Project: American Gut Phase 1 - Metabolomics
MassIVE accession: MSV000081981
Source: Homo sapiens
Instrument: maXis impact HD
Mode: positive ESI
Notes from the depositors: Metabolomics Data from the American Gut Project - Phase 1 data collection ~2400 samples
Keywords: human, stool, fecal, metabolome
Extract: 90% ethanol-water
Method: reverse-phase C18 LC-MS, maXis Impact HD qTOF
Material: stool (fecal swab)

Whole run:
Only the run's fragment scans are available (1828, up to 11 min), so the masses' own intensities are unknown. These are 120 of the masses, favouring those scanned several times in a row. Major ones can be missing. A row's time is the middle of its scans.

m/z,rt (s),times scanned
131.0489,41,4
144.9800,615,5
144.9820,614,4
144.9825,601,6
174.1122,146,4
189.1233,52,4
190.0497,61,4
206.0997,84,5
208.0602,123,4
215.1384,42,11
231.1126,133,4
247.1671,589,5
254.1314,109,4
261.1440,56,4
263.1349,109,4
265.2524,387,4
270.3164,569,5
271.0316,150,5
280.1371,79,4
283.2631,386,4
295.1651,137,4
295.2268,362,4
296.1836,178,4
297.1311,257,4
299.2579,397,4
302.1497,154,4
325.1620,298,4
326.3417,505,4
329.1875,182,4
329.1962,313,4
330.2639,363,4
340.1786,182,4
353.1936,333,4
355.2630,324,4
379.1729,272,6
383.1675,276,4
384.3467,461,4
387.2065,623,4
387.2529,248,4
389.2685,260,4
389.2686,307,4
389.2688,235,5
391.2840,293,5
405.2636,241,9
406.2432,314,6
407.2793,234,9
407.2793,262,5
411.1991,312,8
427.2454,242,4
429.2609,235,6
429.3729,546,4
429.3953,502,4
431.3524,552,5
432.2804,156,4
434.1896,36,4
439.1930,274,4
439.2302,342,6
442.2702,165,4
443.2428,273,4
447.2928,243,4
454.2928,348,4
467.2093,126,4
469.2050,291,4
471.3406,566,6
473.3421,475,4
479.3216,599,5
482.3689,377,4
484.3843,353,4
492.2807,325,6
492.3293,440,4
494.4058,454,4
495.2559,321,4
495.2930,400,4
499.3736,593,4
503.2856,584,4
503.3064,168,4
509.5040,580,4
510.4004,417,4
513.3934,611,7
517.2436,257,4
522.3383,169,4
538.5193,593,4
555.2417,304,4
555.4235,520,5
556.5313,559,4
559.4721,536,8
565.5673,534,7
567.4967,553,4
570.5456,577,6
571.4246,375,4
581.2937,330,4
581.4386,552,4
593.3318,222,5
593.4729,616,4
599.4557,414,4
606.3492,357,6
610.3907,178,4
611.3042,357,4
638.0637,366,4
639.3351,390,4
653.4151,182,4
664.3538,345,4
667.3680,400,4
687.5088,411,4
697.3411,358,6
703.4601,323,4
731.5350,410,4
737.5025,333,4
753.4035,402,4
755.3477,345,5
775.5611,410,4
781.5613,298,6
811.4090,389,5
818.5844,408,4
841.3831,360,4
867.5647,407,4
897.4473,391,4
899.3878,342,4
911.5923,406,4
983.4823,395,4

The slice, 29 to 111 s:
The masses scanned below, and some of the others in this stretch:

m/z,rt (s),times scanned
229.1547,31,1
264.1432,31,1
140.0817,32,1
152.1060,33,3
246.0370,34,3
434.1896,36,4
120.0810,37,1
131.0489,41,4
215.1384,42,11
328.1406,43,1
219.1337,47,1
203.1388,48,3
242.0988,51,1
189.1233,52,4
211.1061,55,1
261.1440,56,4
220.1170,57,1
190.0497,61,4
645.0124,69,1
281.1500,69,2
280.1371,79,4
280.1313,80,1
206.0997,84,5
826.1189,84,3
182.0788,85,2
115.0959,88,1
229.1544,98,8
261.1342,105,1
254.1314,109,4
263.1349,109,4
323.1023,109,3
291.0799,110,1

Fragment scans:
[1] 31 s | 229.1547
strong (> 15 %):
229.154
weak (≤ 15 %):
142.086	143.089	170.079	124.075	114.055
[M+H]+ of C11H20N2O3, probably Tmap, CC(C(=O)N1CCCC1C(=O)[O-])[N+](C)(C)C. Estimated probability 0.72.
Possible structures for C11H20N2O3 [M+H]+ (probability):
Tmap, CC(C(=O)N1CCCC1C(=O)[O-])[N+](C)(C)C (0.72)
none of these (0.28)
Peak assignments:
m/z 114.055 C5H8NO2+
m/z 124.075 C7H10NO+
m/z 142.086 C7H12NO2+
m/z 229.154 C11H21N2O3+ (precursor)

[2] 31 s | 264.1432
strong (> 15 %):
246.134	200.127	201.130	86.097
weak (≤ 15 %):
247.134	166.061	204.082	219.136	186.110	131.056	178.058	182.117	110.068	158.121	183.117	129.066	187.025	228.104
C11H22NO6+; most likely C11H21NO6 as [M+H]+. No structure assigned. Estimated probability 0.92. Class: Carboxylic acids and derivatives. This scan alone may not settle the call.
Possible structures for C11H21NO6 [M+H]+ (probability):
CC(C)CC(NCC(=O)C(O)C(O)CO)C(=O)O (0.17)
CC(C)CC(NCC1(O)OCC(O)C1O)C(=O)O (in silico) (0.05)
none of these (0.78)
Peak assignments:
m/z 86.097 C5H12N+
m/z 166.061 C9H10O3+•
m/z 182.117 C10H16NO2+
m/z 200.127 C10H18NO3+
m/z 246.134 C11H20NO5+

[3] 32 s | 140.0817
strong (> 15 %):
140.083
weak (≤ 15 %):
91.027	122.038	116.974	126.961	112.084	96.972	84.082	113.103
Ion formula probably C6H10N3O+.

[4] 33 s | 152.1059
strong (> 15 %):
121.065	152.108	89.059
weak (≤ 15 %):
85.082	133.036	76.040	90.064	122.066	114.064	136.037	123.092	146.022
The ion is C9H14NO+. This scan alone may not settle the call. Estimated probability 0.97.
Peak assignments:
m/z 121.065 C8H9O+
m/z 152.108 C9H14NO+ (precursor)

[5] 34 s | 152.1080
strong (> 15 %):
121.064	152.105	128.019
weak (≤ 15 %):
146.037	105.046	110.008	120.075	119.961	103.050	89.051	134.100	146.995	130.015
The ion is C9H14NO+. This scan alone may not settle the call. Estimated probability 0.95.
Peak assignments:
m/z 121.064 C8H9O+
m/z 152.105 C9H14NO+ (precursor)

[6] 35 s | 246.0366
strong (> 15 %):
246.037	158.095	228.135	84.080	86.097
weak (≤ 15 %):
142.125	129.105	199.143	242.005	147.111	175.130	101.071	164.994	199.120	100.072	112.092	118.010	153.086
The ion is C10H9NNaO5+. This ion alone may not settle the call.

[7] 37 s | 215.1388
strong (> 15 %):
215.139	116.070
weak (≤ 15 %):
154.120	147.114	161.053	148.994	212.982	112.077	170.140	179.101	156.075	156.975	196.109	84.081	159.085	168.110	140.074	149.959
C10H19N2O3+; most likely C10H18N2O3 as [M+H]+. No structure assigned. Estimated probability 0.78. Class: Carboxylic acids and derivatives.
Peak assignments:
m/z 84.081 C5H10N+
m/z 116.070 C5H10NO2+
m/z 215.139 C10H19N2O3+ (precursor)

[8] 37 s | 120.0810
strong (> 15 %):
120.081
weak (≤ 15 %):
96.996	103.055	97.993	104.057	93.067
Ion formula probably C8H10N+.

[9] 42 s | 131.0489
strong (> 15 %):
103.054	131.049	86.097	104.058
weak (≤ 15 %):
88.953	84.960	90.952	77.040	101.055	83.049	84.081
Mass differences fit CO to 103.054. Small ions: 103.054 C8H7+.

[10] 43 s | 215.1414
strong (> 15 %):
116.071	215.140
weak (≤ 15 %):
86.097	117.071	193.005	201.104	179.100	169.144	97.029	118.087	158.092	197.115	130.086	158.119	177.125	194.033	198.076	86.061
Small ions: 116.071 C5H10NO2+.

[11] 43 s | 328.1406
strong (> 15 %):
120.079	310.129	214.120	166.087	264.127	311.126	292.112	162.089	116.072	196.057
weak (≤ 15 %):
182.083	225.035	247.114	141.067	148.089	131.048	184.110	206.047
The ion is C15H22NO7+. This scan alone may not settle the call.

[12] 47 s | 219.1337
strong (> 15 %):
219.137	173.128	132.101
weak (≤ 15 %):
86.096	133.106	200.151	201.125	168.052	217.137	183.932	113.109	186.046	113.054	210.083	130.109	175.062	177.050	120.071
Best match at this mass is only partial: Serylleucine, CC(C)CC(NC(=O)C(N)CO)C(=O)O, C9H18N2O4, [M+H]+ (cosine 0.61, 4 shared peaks). Formula candidates: C9H19N2O4+, score 0.86. Top candidate: [M+H]+ of C9H18N2O4. Assuming C9H19N2O4+: peaks explained: 173.128 C8H17N2O2+, 132.101 C6H14NO2+, 86.096 C5H12N+. Mass differences fit CH2O2 to 173.128.

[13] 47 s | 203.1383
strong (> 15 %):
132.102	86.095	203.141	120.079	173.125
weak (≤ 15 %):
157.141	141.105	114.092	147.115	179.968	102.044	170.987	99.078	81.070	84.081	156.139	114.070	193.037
C9H19N2O3+; most likely C9H18N2O3 as [M+H]+. No structure assigned. Estimated probability 0.89. Class: Carboxylic acids and derivatives.
Possible structures for C9H18N2O3 [M+H]+ (probability):
Ala-Leu, CC(C)CC(NC(=O)C(C)N)C(=O)O (0.29)
Ala-Ile, CCC(C)C(NC(=O)C(C)N)C(=O)O (0.14)
H-Beta-Ala-Leu-OH, CC(C)CC(NC(=O)CCN)C(=O)O (0.14)
none of these (0.43)
Peak assignments:
m/z 81.070 C6H9+
m/z 84.081 C5H10N+
m/z 86.095 C5H12N+
m/z 132.102 C6H14NO2+
m/z 203.141 C9H19N2O3+ (precursor)

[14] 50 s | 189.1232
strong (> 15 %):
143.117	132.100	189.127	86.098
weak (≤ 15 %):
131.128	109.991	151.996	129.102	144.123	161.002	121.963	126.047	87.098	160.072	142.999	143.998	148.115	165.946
Mass differences fit CH2O2 to 143.117. Small ions: 131.128 C5H15N4+.

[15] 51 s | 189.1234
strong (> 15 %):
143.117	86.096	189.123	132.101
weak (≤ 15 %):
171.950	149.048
C8H17N2O3+; most likely C8H16N2O3 as [M+H]+. No structure assigned. Estimated probability 0.92. Class: Carboxylic acids and derivatives.
Possible structures for C8H16N2O3 [M+H]+ (probability):
Gly-Ile, CCC(C)C(NC(=O)CN)C(=O)O (0.42)
Gly-Leu, CC(C)CC(NC(=O)CN)C(=O)O (0.15)
none of these (0.43)
Peak assignments:
m/z 86.096 C5H12N+
m/z 132.101 C6H14NO2+
m/z 143.117 C7H15N2O+
m/z 189.123 C8H17N2O3+ (precursor)

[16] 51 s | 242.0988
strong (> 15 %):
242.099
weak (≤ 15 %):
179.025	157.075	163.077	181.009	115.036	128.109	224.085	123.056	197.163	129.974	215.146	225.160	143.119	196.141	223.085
The ion is C9H17NNaO5+. This ion alone may not settle the call.

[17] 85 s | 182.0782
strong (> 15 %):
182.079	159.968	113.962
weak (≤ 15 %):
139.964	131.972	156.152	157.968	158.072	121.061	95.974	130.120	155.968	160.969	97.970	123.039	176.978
Reads as inorganic or metal-containing ion. This scan alone may not settle the call. Estimated probability 0.77.

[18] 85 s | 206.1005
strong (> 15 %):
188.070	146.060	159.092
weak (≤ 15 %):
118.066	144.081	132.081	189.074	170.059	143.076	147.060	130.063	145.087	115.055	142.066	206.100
Small ions: 144.081 C10H10N+, 132.081 C9H10N+, 118.066 C8H8N+.

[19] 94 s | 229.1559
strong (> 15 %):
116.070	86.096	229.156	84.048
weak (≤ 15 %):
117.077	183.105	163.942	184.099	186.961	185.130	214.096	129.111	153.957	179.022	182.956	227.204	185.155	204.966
C11H21N2O3+; most likely C11H20N2O3 as [M+H]+. No structure assigned. Estimated probability 0.92. Class: Carboxylic acids and derivatives. This scan alone may not settle the call.
Possible structures for C11H20N2O3 [M+H]+ (probability):
H-Ile-Pro-OH, CCC(C)C(N)C(=O)N1CCCC1C(=O)O (0.09)
Leucylproline, CC(C)CC(N)C(=O)N1CCCC1C(=O)O (0.07)
none of these (0.84)
Peak assignments:
m/z 86.096 C5H12N+
m/z 116.070 C5H10NO2+
m/z 229.156 C11H21N2O3+ (precursor)

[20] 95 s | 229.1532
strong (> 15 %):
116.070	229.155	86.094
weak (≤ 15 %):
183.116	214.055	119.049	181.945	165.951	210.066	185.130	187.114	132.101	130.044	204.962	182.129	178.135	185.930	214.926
C11H21N2O3+; most likely C11H20N2O3 as [M+H]+. No structure assigned. This scan alone may not settle the call. Estimated probability 0.92.
Possible structures for C11H20N2O3 [M+H]+ (probability):
H-Ile-Pro-OH, CCC(C)C(N)C(=O)N1CCCC1C(=O)O (0.09)
Leucylproline, CC(C)CC(N)C(=O)N1CCCC1C(=O)O (0.07)
none of these (0.84)
Peak assignments:
m/z 116.070 C5H10NO2+
m/z 119.049 C8H7O+
m/z 132.101 C6H14NO2+
m/z 229.155 C11H21N2O3+ (precursor)

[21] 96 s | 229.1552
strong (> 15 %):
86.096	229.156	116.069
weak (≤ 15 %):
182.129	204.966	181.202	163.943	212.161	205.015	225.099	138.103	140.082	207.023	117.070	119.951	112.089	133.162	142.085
C11H21N2O3+; most likely C11H20N2O3 as [M+H]+. No structure assigned. Estimated probability 0.93. Class: Carboxylic acids and derivatives. This scan alone may not settle the call.
Possible structures for C11H20N2O3 [M+H]+ (probability):
H-Ile-Pro-OH, CCC(C)C(N)C(=O)N1CCCC1C(=O)O (0.09)
Leucylproline, CC(C)CC(N)C(=O)N1CCCC1C(=O)O (0.07)
none of these (0.84)
Peak assignments:
m/z 86.096 C5H12N+
m/z 229.156 C11H21N2O3+ (precursor)

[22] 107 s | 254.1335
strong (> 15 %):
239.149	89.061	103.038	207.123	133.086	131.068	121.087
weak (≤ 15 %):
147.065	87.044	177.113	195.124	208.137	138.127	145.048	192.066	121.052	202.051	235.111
Reads as magnesium adduct ion (MgC8H21N3O3Na+). Estimated probability 0.52.

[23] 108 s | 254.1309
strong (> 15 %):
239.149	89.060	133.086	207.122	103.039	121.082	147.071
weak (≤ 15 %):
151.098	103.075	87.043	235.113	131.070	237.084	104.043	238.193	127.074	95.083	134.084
Unknown.

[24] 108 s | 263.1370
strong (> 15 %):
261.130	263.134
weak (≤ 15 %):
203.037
Ion formula probably C12H20N2NaO3+. This ion alone may not settle the call.

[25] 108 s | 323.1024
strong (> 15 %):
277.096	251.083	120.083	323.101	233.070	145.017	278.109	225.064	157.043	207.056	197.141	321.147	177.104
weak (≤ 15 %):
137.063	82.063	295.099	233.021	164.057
Ion formula probably C18H15N2O4+.

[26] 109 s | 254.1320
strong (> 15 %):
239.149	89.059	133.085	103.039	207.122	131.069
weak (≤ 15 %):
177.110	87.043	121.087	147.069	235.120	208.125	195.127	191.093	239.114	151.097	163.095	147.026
Unassigned.

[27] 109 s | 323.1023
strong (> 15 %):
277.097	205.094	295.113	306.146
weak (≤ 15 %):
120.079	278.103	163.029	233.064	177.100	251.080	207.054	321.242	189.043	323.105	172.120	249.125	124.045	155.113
Ion formula probably C18H15N2O4+. Estimated probability 0.66.
Peak assignments:
m/z 207.054 C13H7N2O+
m/z 251.080 C15H11N2O2+
m/z 277.097 C17H13N2O2+
m/z 278.103 C17H14N2O2+•
m/z 323.105 C18H15N2O4+ (precursor)

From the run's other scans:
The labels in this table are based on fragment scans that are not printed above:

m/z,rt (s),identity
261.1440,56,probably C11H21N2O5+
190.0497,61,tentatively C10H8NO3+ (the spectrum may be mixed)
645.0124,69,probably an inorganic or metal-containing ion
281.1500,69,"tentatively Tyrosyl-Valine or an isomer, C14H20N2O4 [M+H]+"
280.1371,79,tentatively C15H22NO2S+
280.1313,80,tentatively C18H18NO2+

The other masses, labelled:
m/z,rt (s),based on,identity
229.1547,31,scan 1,"likely Tmap, C11H20N2O3 [M+H]+"
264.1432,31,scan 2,probably C11H21NO6 [M+H]+
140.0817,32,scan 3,tentatively C6H10N3O+
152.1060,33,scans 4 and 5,probably C9H14NO+
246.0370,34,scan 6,probably C10H9NNaO5+
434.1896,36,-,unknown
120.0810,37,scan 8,tentatively C8H10N+
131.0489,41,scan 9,unknown
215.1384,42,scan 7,probably C10H18N2O3 [M+H]+
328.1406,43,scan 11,probably C15H22NO7+
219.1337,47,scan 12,unknown
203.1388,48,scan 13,probably C9H18N2O3 [M+H]+
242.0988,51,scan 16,probably C9H17NNaO5+
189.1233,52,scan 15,probably C8H16N2O3 [M+H]+
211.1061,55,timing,probably [M+Na]+ of the molecule that gives 189.1233 (C8H16N2O3)
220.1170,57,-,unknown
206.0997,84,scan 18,unknown
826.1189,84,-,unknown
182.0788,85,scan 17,probably an inorganic or metal-containing ion
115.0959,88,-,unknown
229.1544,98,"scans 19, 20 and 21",probably C11H20N2O3 [M+H]+
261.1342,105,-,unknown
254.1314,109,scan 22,probably a magnesium adduct ion
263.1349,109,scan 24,tentatively C12H20N2NaO3+
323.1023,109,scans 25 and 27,tentatively C18H15N2O4+
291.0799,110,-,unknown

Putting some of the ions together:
- At 52 s, 2 masses probably come from one molecule, C8H16N2O3: 189.1233 [M+H]+ and 211.1061 [M+Na]+.